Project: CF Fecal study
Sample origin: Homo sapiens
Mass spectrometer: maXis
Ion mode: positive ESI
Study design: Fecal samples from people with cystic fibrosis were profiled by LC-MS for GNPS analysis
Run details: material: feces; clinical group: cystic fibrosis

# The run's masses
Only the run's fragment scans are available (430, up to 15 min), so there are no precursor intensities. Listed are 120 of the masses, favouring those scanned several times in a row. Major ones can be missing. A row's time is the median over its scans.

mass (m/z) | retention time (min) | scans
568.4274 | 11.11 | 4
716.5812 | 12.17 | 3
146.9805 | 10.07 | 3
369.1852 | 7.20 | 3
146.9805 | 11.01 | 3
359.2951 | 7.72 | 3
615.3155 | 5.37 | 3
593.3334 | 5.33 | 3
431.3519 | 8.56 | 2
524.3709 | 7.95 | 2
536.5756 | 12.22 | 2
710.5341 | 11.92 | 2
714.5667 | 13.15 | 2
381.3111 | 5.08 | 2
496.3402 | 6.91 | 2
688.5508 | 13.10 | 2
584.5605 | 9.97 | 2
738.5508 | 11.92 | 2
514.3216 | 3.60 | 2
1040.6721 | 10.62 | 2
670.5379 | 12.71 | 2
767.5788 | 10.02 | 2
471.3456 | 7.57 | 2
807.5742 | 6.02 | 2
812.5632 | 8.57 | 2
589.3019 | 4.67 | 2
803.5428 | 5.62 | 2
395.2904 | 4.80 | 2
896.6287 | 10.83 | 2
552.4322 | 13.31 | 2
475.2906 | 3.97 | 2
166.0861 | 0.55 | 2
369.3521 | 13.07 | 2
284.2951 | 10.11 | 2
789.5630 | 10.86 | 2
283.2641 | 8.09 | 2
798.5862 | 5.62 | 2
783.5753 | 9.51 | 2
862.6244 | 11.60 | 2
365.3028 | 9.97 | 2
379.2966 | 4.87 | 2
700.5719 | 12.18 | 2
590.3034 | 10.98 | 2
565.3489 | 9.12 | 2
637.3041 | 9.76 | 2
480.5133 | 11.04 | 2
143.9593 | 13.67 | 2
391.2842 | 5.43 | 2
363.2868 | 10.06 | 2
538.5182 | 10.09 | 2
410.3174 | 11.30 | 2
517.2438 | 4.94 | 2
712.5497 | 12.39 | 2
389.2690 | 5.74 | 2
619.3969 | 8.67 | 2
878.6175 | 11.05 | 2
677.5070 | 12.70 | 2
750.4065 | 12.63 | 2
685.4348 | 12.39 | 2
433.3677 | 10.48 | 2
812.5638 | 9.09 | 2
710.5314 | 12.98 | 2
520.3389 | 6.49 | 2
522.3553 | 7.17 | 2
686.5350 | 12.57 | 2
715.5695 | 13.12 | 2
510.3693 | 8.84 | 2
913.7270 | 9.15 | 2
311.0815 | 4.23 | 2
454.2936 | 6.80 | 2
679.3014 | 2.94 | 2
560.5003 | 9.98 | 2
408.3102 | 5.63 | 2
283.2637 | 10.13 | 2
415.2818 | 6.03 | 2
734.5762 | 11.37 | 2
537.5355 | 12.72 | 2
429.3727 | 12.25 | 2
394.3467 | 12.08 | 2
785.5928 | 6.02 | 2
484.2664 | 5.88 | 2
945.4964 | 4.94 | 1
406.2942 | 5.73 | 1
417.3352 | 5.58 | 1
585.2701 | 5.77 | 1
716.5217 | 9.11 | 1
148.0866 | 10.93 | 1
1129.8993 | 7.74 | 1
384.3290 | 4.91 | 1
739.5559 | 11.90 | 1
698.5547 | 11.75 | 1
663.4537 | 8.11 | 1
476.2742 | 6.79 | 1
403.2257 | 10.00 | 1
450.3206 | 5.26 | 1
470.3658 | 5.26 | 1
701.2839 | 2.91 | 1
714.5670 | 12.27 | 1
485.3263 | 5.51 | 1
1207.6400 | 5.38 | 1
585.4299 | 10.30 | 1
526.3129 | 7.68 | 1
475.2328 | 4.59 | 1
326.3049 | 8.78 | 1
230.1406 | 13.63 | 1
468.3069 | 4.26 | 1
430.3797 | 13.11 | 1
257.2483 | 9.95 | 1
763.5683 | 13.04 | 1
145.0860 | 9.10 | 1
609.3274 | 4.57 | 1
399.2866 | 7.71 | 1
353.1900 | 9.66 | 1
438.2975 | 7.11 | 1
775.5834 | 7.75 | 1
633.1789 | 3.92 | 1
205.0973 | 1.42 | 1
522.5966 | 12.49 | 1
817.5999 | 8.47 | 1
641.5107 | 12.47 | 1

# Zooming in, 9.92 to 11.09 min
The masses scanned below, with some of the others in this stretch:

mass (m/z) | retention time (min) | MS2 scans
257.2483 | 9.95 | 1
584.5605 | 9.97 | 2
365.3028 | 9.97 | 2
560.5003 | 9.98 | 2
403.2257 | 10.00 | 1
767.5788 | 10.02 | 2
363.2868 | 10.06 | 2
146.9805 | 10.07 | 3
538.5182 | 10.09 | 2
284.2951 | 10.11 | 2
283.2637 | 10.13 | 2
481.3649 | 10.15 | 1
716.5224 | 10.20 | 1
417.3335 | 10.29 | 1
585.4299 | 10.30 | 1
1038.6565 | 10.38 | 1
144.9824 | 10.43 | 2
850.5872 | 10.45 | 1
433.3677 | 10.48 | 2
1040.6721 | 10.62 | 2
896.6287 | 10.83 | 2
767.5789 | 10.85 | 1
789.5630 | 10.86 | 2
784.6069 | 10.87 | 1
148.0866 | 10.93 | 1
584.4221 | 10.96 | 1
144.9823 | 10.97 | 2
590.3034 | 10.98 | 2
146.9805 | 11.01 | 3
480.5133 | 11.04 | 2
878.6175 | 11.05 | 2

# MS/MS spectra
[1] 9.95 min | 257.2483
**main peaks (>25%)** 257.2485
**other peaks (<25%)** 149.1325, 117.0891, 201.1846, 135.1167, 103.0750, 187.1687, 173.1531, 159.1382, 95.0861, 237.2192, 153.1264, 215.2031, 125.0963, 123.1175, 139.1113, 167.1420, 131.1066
Best ion formula, uncertain: C16H33O2+.

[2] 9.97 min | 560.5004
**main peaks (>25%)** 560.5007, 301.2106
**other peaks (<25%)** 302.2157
Ion formula C34H67NNaO3+; adduct and structure open. This ion alone may not settle the call.

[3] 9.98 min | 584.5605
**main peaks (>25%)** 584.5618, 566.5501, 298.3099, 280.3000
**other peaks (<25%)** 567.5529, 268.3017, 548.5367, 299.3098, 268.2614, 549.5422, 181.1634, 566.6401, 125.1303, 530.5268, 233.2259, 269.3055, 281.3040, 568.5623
C36H74NO4+; most likely C36H73NO4 as [M+H]+. No structure assigned. Likely class: Sphingolipids. A better scan would help confirm this.
Assigned peaks:
- 584.5618: C36H74NO4+ precursor
- 566.5501: C36H72NO3+
- 530.5268: C36H68NO+
- 298.3099: C19H40NO+
- 280.3000: C19H38N+
- 233.2259: C17H29+

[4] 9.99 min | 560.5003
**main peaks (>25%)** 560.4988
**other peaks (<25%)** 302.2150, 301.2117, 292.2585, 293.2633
Ion formula C34H67NNaO3+; adduct and structure open. This ion alone may not settle the call.

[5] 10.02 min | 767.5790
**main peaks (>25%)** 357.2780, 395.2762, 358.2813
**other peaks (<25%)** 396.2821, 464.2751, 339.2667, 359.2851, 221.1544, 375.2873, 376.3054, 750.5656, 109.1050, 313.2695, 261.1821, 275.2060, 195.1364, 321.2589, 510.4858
C48H79O7+; most likely C48H78O7 as [M+H]+. No structure assigned. Likely class: Steroids and steroid derivatives. A better scan would help confirm this.
Assigned peaks:
- 464.2751: C26H40O7+•
- 375.2873: C24H39O3+
- 357.2780: C24H37O2+
- 339.2667: C24H35O+
- 321.2589: C24H33+
- 221.1544: C14H21O2+
Ranked candidates for C48H78O7 [M+H]+:
- CC(CCC(=O)OC1CCC2(C)C(C1)CC(O)C1C2CCC2(C)C(C(C)CCC(=O)O)CCC12)C1CCC2C3C(O)CC4CC(O)CCC4(C)C3CCC12C, p=11%
- CC(CCC(=O)OC1CCC2(C)C(CCC3C2CC(O)C2(C)C(C(C)CCC(=O)O)CCC32)C1)C1CCC2C3CCC4CC(O)CCC4(C)C3CC(O)C12C, p=8%
- CC(CCC(=O)O)C1CCC2C3C(O)CC4CC(OC(=O)CCC(C)C5CCC6C7CCC8CC(O)CCC8(C)C7CC(O)C56C)CCC4(C)C3CCC12C, p=3%
- CC(CCC(=O)OC1CCC2(C)C(C1)CC(O)C1C2CCC2(C)C(C(C)CCC(=O)O)CCC12)C1CCC2C3CC(O)C4CC(O)CCC4(C)C3CCC12C, p=3%
- CC(CCC(=O)OC1CC2CC(O)CCC2(C)C2CCC3(C)C(C(C)CCC(=O)O)CCC3C12)C1CCC2C3C(O)CC4CC(O)CCC4(C)C3CCC12C, p=3%
- something else, p=72%

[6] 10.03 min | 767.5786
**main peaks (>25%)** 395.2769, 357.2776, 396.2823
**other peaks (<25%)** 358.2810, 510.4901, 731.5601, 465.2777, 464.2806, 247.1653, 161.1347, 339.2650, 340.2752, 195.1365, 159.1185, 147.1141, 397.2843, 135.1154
C48H79O7+; most likely C48H78O7 as [M+H]+. No structure assigned. A better scan would help confirm this.
Assigned peaks:
- 731.5601: C48H75O5+
- 395.2769: C23H39O5+
- 357.2776: C24H37O2+
Ranked candidates for C48H78O7 [M+H]+:
- CC(CCC(=O)OC1CCC2(C)C(C1)CC(O)C1C2CCC2(C)C(C(C)CCC(=O)O)CCC12)C1CCC2C3C(O)CC4CC(O)CCC4(C)C3CCC12C, p=10%
- CC(CCC(=O)OC1CCC2(C)C(CCC3C2CC(O)C2(C)C(C(C)CCC(=O)O)CCC32)C1)C1CCC2C3CCC4CC(O)CCC4(C)C3CC(O)C12C, p=7%
- CC(CCC(=O)O)C1CCC2C3C(O)CC4CC(OC(=O)CCC(C)C5CCC6C7CCC8CC(O)CCC8(C)C7CC(O)C56C)CCC4(C)C3CCC12C, p=3%
- CC(CCC(=O)OC1CCC2(C)C(C1)CC(O)C1C2CCC2(C)C(C(C)CCC(=O)O)CCC12)C1CCC2C3CC(O)C4CC(O)CCC4(C)C3CCC12C, p=3%
- CC(CCC(=O)OC1CC2CC(O)CCC2(C)C2CCC3(C)C(C(C)CCC(=O)O)CCC3C12)C1CCC2C3C(O)CC4CC(O)CCC4(C)C3CCC12C, p=3%
- something else, p=74%

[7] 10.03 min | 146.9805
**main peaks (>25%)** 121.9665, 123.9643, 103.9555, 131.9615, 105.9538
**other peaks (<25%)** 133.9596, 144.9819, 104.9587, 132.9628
Reads as inorganic or metal-containing ion.

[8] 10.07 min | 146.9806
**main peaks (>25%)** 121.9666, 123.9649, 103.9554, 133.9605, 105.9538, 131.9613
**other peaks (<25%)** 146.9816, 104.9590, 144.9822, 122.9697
Reads as inorganic or metal-containing ion.

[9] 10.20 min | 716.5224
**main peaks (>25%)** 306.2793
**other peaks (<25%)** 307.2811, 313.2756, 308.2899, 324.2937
Tentatively LNAPE 16:0/N-18:2, CCCCCC=CCC=CCCCCCCCC(=O)NCCOP(=O)(O)OCC(O)COC(=O)CCCCCCCCCCCCCCC or a related isomer (C39H74NO8P, [M+H]+). Likely class: Glycerophospholipids.
Assigned peaks:
- 313.2756: C22H35N+•
- 306.2793: C20H36NO+

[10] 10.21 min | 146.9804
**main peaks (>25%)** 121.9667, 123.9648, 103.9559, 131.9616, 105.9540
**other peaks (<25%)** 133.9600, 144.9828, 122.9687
Reads as inorganic or metal-containing ion.

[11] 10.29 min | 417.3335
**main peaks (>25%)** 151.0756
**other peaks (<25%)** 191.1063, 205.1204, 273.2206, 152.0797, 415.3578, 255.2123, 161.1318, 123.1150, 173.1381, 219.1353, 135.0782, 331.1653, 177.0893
Best ion formula, uncertain: C27H45O3+. A better scan would help confirm this.
Assigned peaks:
- 273.2206: C19H29O+
- 191.1063: C12H15O2+
- 161.1318: C12H17+
- 151.0756: C9H11O2+
Ranked candidates for C27H44O3 [M+H]+:
- Tigogenin, CC1CCC2(OC1)OC1CC3C4CCC5CC(O)CCC5(C)C4CCC3(C)C1C2C, p=20%
- CC1CCC2(OC1)OC1CC3C4CCC5CCC(O)CC5(C)C4CCC3(C)C1C2C, p=11%
- CC1CCC2(OC1)OC1CC3C4CCC5CCCCC5(C)C4CC(O)C3(C)C1C2C, p=4%
- CC1=C(CCC(C)CO)OC2CC3C4CCC5CC(O)CCC5(C)C4CCC3(C)C12, p=3%
- something else, p=62%

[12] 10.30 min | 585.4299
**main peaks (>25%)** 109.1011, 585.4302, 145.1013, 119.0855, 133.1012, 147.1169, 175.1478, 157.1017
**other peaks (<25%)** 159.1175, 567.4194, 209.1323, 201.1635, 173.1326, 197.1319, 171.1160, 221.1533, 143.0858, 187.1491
C40H57O3+; most likely C40H56O3 as [M+H]+. No structure assigned. Likely class: Prenol lipids.
Assigned peaks:
- 585.4302: C40H57O3+ precursor
- 567.4194: C40H55O2+
- 221.1533: C14H21O2+
- 209.1323: C16H17+
- 201.1635: C15H21+
- 197.1319: C15H17+
- 187.1491: C14H19+
- 175.1478: C13H19+
- 173.1326: C13H17+
- 171.1160: C13H15+
- 159.1175: C12H15+
- 157.1017: C12H13+
- 147.1169: C11H15+
- 145.1013: C11H13+
- 143.0858: C11H11+
- 133.1012: C10H13+
- 119.0855: C9H11+
- 109.1011: C8H13+
Ranked candidates for C40H56O3 [M+H]+:
- Antheraxanthin, CC(C=CC=C(C)C=CC1=C(C)CC(O)CC1(C)C)=CC=CC=C(C)C=CC=C(C)C=CC12OC1(C)CC(O)CC2(C)C, p=24%
- capsanthin, CC(C=CC=C(C)C=CC(=O)C1(C)CC(O)CC1(C)C)=CC=CC=C(C)C=CC=C(C)C=CC1=C(C)CC(O)CC1(C)C, p=21%
- CC(=O)CCCC(C)(C)C(=O)C=CC(C)=CC=CC(C)=CC=CC=C(C)C=CC=C(C)C=CC12OC1(C)CCCC2(C)C, p=4%
- something else, p=51%

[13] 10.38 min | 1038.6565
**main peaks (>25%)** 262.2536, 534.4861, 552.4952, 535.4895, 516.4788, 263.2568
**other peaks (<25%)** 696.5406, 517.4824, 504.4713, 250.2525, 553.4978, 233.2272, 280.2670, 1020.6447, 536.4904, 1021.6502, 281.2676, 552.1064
C52H96NO19+; most likely C52H95NO19 as [M+H]+. No structure assigned. Likely class: Sphingolipids.
Assigned peaks:
- 1020.6447: C52H94NO18+
- 696.5406: C40H74NO8+
- 517.4824: C31H65O5+
- 516.4788: C34H62NO2+
- 504.4713: C37H60+•
- 262.2536: C18H32N+
- 250.2525: C17H32N+
- 233.2272: C17H29+

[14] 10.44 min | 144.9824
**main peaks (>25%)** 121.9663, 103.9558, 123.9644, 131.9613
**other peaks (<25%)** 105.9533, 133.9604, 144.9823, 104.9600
Reads as inorganic or metal-containing ion.

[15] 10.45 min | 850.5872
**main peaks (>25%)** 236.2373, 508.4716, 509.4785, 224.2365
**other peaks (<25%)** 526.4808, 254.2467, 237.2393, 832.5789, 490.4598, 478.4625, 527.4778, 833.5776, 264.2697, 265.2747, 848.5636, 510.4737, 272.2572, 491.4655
Tentatively the lipid Hex2Cer 32:1;O3 (C44H83NO14, [M+H]+).
Assigned peaks:
- 832.5789: C44H82NO13+
- 526.4808: C32H64NO4+
- 508.4716: C32H62NO3+
- 490.4598: C32H60NO2+
- 478.4625: C31H60NO2+
- 272.2572: C16H34NO2+
- 264.2697: C18H34N+
- 254.2467: C16H32NO+
- 236.2373: C16H30N+
- 224.2365: C15H30N+

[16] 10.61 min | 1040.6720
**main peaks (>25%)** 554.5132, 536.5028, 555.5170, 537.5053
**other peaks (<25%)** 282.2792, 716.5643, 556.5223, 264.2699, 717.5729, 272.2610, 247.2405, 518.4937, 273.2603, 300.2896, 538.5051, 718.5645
Best ion formula, uncertain: C52H98NO19+. Much of the strong signal is not assigned to this ion.

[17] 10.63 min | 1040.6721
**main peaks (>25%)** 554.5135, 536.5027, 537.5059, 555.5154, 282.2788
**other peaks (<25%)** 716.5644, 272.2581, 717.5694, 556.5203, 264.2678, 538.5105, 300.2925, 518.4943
Best ion formula, uncertain: C52H98NO19+. Much of the strong signal is not assigned to this ion.

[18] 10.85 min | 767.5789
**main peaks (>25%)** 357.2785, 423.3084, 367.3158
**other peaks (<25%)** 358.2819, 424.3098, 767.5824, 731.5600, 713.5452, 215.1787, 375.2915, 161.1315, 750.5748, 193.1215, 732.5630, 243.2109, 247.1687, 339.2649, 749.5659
[M+H]+ of C48H78O7; probably CC(CCC(=O)O)C1CCC2C3C(O)CC4CC(OC(=O)CCC(C)C5CCC6C7CCC8CC(O)CCC8(C)C7CC(O)C56C)CCC4(C)C3CCC12C or a near isomer. Likely class: Steroids and steroid derivatives.
Assigned peaks:
- 767.5824: C48H79O7+ precursor
- 731.5600: C48H75O5+
- 423.3084: C25H43O5+
- 357.2785: C24H37O2+
- 247.1687: C16H23O2+
- 243.2109: C18H27+
- 215.1787: C16H23+
- 193.1215: C12H17O2+
- 161.1315: C12H17+

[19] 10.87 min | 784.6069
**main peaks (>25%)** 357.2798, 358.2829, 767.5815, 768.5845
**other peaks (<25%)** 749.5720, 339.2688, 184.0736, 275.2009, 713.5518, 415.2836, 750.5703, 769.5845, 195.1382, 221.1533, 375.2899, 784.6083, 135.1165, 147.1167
Elutes with scan 18, and the two masses fit one molecule, C48H78O7, as [M+H]+ there and [M+NH4]+ here. [M+NH4]+ of C48H78O7; probably CC(CCC(=O)O)C1CCC2C3C(O)CC4CC(OC(=O)CCC(C)C5CCC6C7CCC8CC(O)CCC8(C)C7CC(O)C56C)CCC4(C)C3CCC12C or a near isomer. Likely class: Steroids and steroid derivatives.
Assigned peaks:
- 784.6083: C48H82NO7+ precursor
- 767.5815: C48H79O7+
- 750.5703: C47H76NO6+
- 749.5720: C48H77O6+
- 713.5518: C48H73O4+
- 415.2836: C26H39O4+
- 375.2899: C24H39O3+
- 357.2798: C24H37O2+
- 339.2688: C24H35O+
- 275.2009: C18H27O2+
- 221.1533: C14H21O2+
- 195.1382: C12H19O2+
- 147.1167: C11H15+
- 135.1165: C10H15+
Ranked candidates for C48H78O7 [M+NH4]+:
- CC(CCC(=O)O)C1CCC2C3C(O)CC4CC(OC(=O)CCC(C)C5CCC6C7CCC8CC(O)CCC8(C)C7CC(O)C56C)CCC4(C)C3CCC12C, p=19%
- CC(CCC(=O)OC1CCC2(C)C(C1)CC(O)C1C2CCC2(C)C(C(C)CCC(=O)O)CCC12)C1CCC2C3C(O)CC4CC(O)CCC4(C)C3CCC12C, p=12%
- CC(CCC(=O)OC1CC2CC(O)CCC2(C)C2CCC3(C)C(C(C)CCC(=O)O)CCC3C12)C1CCC2C3C(O)CC4CC(O)CCC4(C)C3CCC12C, p=4%
- CC(CCC(=O)OC(=O)CCC(C)C1CCC2C3C(O)CC4CC(O)CCC4(C)C3CCC12C)C1CCC2C3C(O)CC4CC(O)CCC4(C)C3CCC12C, p=4%
- CC(CCC(=O)OC1CCC2(C)C(CCC3C2CC(O)C2(C)C(C(C)CCC(=O)O)CCC32)C1)C1CCC2C3CCC4CC(O)CCC4(C)C3CC(O)C12C, p=3%
- something else, p=58%

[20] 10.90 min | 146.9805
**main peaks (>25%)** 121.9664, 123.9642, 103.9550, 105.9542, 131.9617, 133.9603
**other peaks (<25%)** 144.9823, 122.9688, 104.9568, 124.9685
Reads as inorganic or metal-containing ion.

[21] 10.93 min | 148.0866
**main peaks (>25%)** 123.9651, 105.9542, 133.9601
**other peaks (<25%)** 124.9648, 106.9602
Reads as inorganic or metal-containing ion.

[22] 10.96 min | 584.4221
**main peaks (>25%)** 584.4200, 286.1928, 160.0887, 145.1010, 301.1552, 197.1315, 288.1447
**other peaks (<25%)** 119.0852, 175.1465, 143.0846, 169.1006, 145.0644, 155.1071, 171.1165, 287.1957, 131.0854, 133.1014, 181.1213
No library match. Formula: undetermined. Fragments with one fitting formula: 171.1165 C13H15+, 169.1006 C13H13+, 155.1071 C9H15O2+, 145.1010 C11H13+, 143.0846 C11H11+, 133.1014 C10H13+, 131.0854 C10H11+, 119.0852 C9H11+.

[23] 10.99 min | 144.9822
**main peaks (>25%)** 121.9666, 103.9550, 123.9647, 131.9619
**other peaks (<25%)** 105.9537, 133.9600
Reads as inorganic or metal-containing ion.

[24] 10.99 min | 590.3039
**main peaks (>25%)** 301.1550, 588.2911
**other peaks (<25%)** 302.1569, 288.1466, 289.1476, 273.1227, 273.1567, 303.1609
Best ion formula, uncertain: C33H41N4O6+. The selected precursor is its M+1 isotope peak.

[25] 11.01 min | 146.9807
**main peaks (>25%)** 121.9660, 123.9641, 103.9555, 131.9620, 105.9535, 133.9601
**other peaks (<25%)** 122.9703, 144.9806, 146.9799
Reads as inorganic or metal-containing ion.

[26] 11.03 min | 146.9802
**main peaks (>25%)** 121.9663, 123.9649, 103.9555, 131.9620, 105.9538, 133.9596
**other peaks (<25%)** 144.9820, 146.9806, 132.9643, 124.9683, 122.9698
Reads as inorganic or metal-containing ion.

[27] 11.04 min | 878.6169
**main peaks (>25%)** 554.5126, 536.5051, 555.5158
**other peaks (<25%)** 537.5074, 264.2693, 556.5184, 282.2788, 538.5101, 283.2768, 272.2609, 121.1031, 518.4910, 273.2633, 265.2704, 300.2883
Tentatively the lipid Hex2Cer 34:1;O3 (C46H87NO14, [M+H]+).
Assigned peaks:
- 554.5126: C34H68NO4+
- 536.5051: C34H66NO3+
- 518.4910: C34H64NO2+
- 300.2883: C18H38NO2+
- 282.2788: C18H36NO+
- 264.2693: C18H34N+

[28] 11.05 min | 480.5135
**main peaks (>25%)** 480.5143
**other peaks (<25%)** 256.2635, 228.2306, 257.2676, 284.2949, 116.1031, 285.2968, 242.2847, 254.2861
C32H66NO+; most likely C32H65NO as [M+H]+. No structure assigned. A better scan would help confirm this.
Assigned peaks:
- 480.5143: C32H66NO+ precursor
- 284.2949: C18H38NO+
- 256.2635: C16H34NO+
- 242.2847: C16H36N+

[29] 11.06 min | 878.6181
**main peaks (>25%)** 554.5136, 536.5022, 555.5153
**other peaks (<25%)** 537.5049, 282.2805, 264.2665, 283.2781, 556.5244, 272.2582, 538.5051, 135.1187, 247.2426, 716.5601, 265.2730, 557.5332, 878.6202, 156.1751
Tentatively the lipid Hex2Cer 34:1;O3 (C46H87NO14, [M+H]+).
Assigned peaks:
- 878.6202: C46H88NO14+ precursor
- 554.5136: C34H68NO4+
- 536.5022: C34H66NO3+
- 282.2805: C18H36NO+
- 272.2582: C16H34NO2+
- 247.2426: C18H31+
- 156.1751: C10H22N+

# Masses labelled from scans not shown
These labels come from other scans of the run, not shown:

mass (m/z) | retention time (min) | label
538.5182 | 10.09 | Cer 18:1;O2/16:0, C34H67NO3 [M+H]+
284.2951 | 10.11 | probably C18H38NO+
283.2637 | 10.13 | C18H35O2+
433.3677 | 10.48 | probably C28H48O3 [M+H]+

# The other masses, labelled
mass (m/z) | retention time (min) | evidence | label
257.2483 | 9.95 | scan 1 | tentatively C16H33O2+
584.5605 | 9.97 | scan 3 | probably C36H73NO4 [M+H]+
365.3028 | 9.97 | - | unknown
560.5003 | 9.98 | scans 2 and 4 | probably C34H67NNaO3+
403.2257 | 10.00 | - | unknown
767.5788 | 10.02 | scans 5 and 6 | probably C48H78O7 [M+H]+
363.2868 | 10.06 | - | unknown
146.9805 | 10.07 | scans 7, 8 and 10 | probably an inorganic or metal-containing ion
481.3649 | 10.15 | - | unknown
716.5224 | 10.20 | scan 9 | tentatively LNAPE 16:0/N-18:2 or an isomer, C39H74NO8P [M+H]+
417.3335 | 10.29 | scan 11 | tentatively C27H45O3+
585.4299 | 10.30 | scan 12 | probably C40H56O3 [M+H]+
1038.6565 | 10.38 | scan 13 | probably C52H95NO19 [M+H]+
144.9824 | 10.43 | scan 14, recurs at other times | probably an inorganic or metal-containing ion (perhaps background, or a peak's tail)
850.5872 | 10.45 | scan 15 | tentatively Hex2Cer 32:1;O3, C44H83NO14 [M+H]+
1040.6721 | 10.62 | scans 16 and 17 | tentatively C52H98NO19+ (the spectrum may be mixed)
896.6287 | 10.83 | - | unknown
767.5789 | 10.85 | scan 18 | likely CC(CCC(=O)O)C1CCC2C3C(O)CC4CC(OC(=O)CCC(C)C5CCC6C7CCC8CC(O)CCC8(C)C7CC(O)C56C)CCC4(C)C3CCC12C or an isomer, C48H78O7 [M+H]+
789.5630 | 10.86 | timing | probably [M+Na]+ of the molecule that gives 767.5789 (C48H78O7)
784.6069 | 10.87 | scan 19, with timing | probably [M+NH4]+ of the molecule that gives 767.5789 (C48H78O7)
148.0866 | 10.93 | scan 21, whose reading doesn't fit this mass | unknown
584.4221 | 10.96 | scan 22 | unknown
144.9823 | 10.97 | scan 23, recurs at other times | probably an inorganic or metal-containing ion (perhaps background, or a peak's tail)
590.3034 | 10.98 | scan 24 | perhaps an isotope peak of C33H41N4O6+
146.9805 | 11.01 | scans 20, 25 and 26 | probably an inorganic or metal-containing ion
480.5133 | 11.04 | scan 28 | probably C32H65NO [M+H]+
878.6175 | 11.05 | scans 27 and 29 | tentatively Hex2Cer 34:1;O3, C46H87NO14 [M+H]+

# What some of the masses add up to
- At 10.85 min, 3 masses probably come from one molecule, likely CC(CCC(=O)O)C1CCC2C3C(O)CC4CC(OC(=O)CCC(C)C5CCC6C7CCC8CC(O)CCC8(C)C7CC(O)C56C)CCC4(C)C3CCC12C or an isomer (C48H78O7): 767.5789 [M+H]+, 789.5630 [M+Na]+ and 784.6069 [M+NH4]+.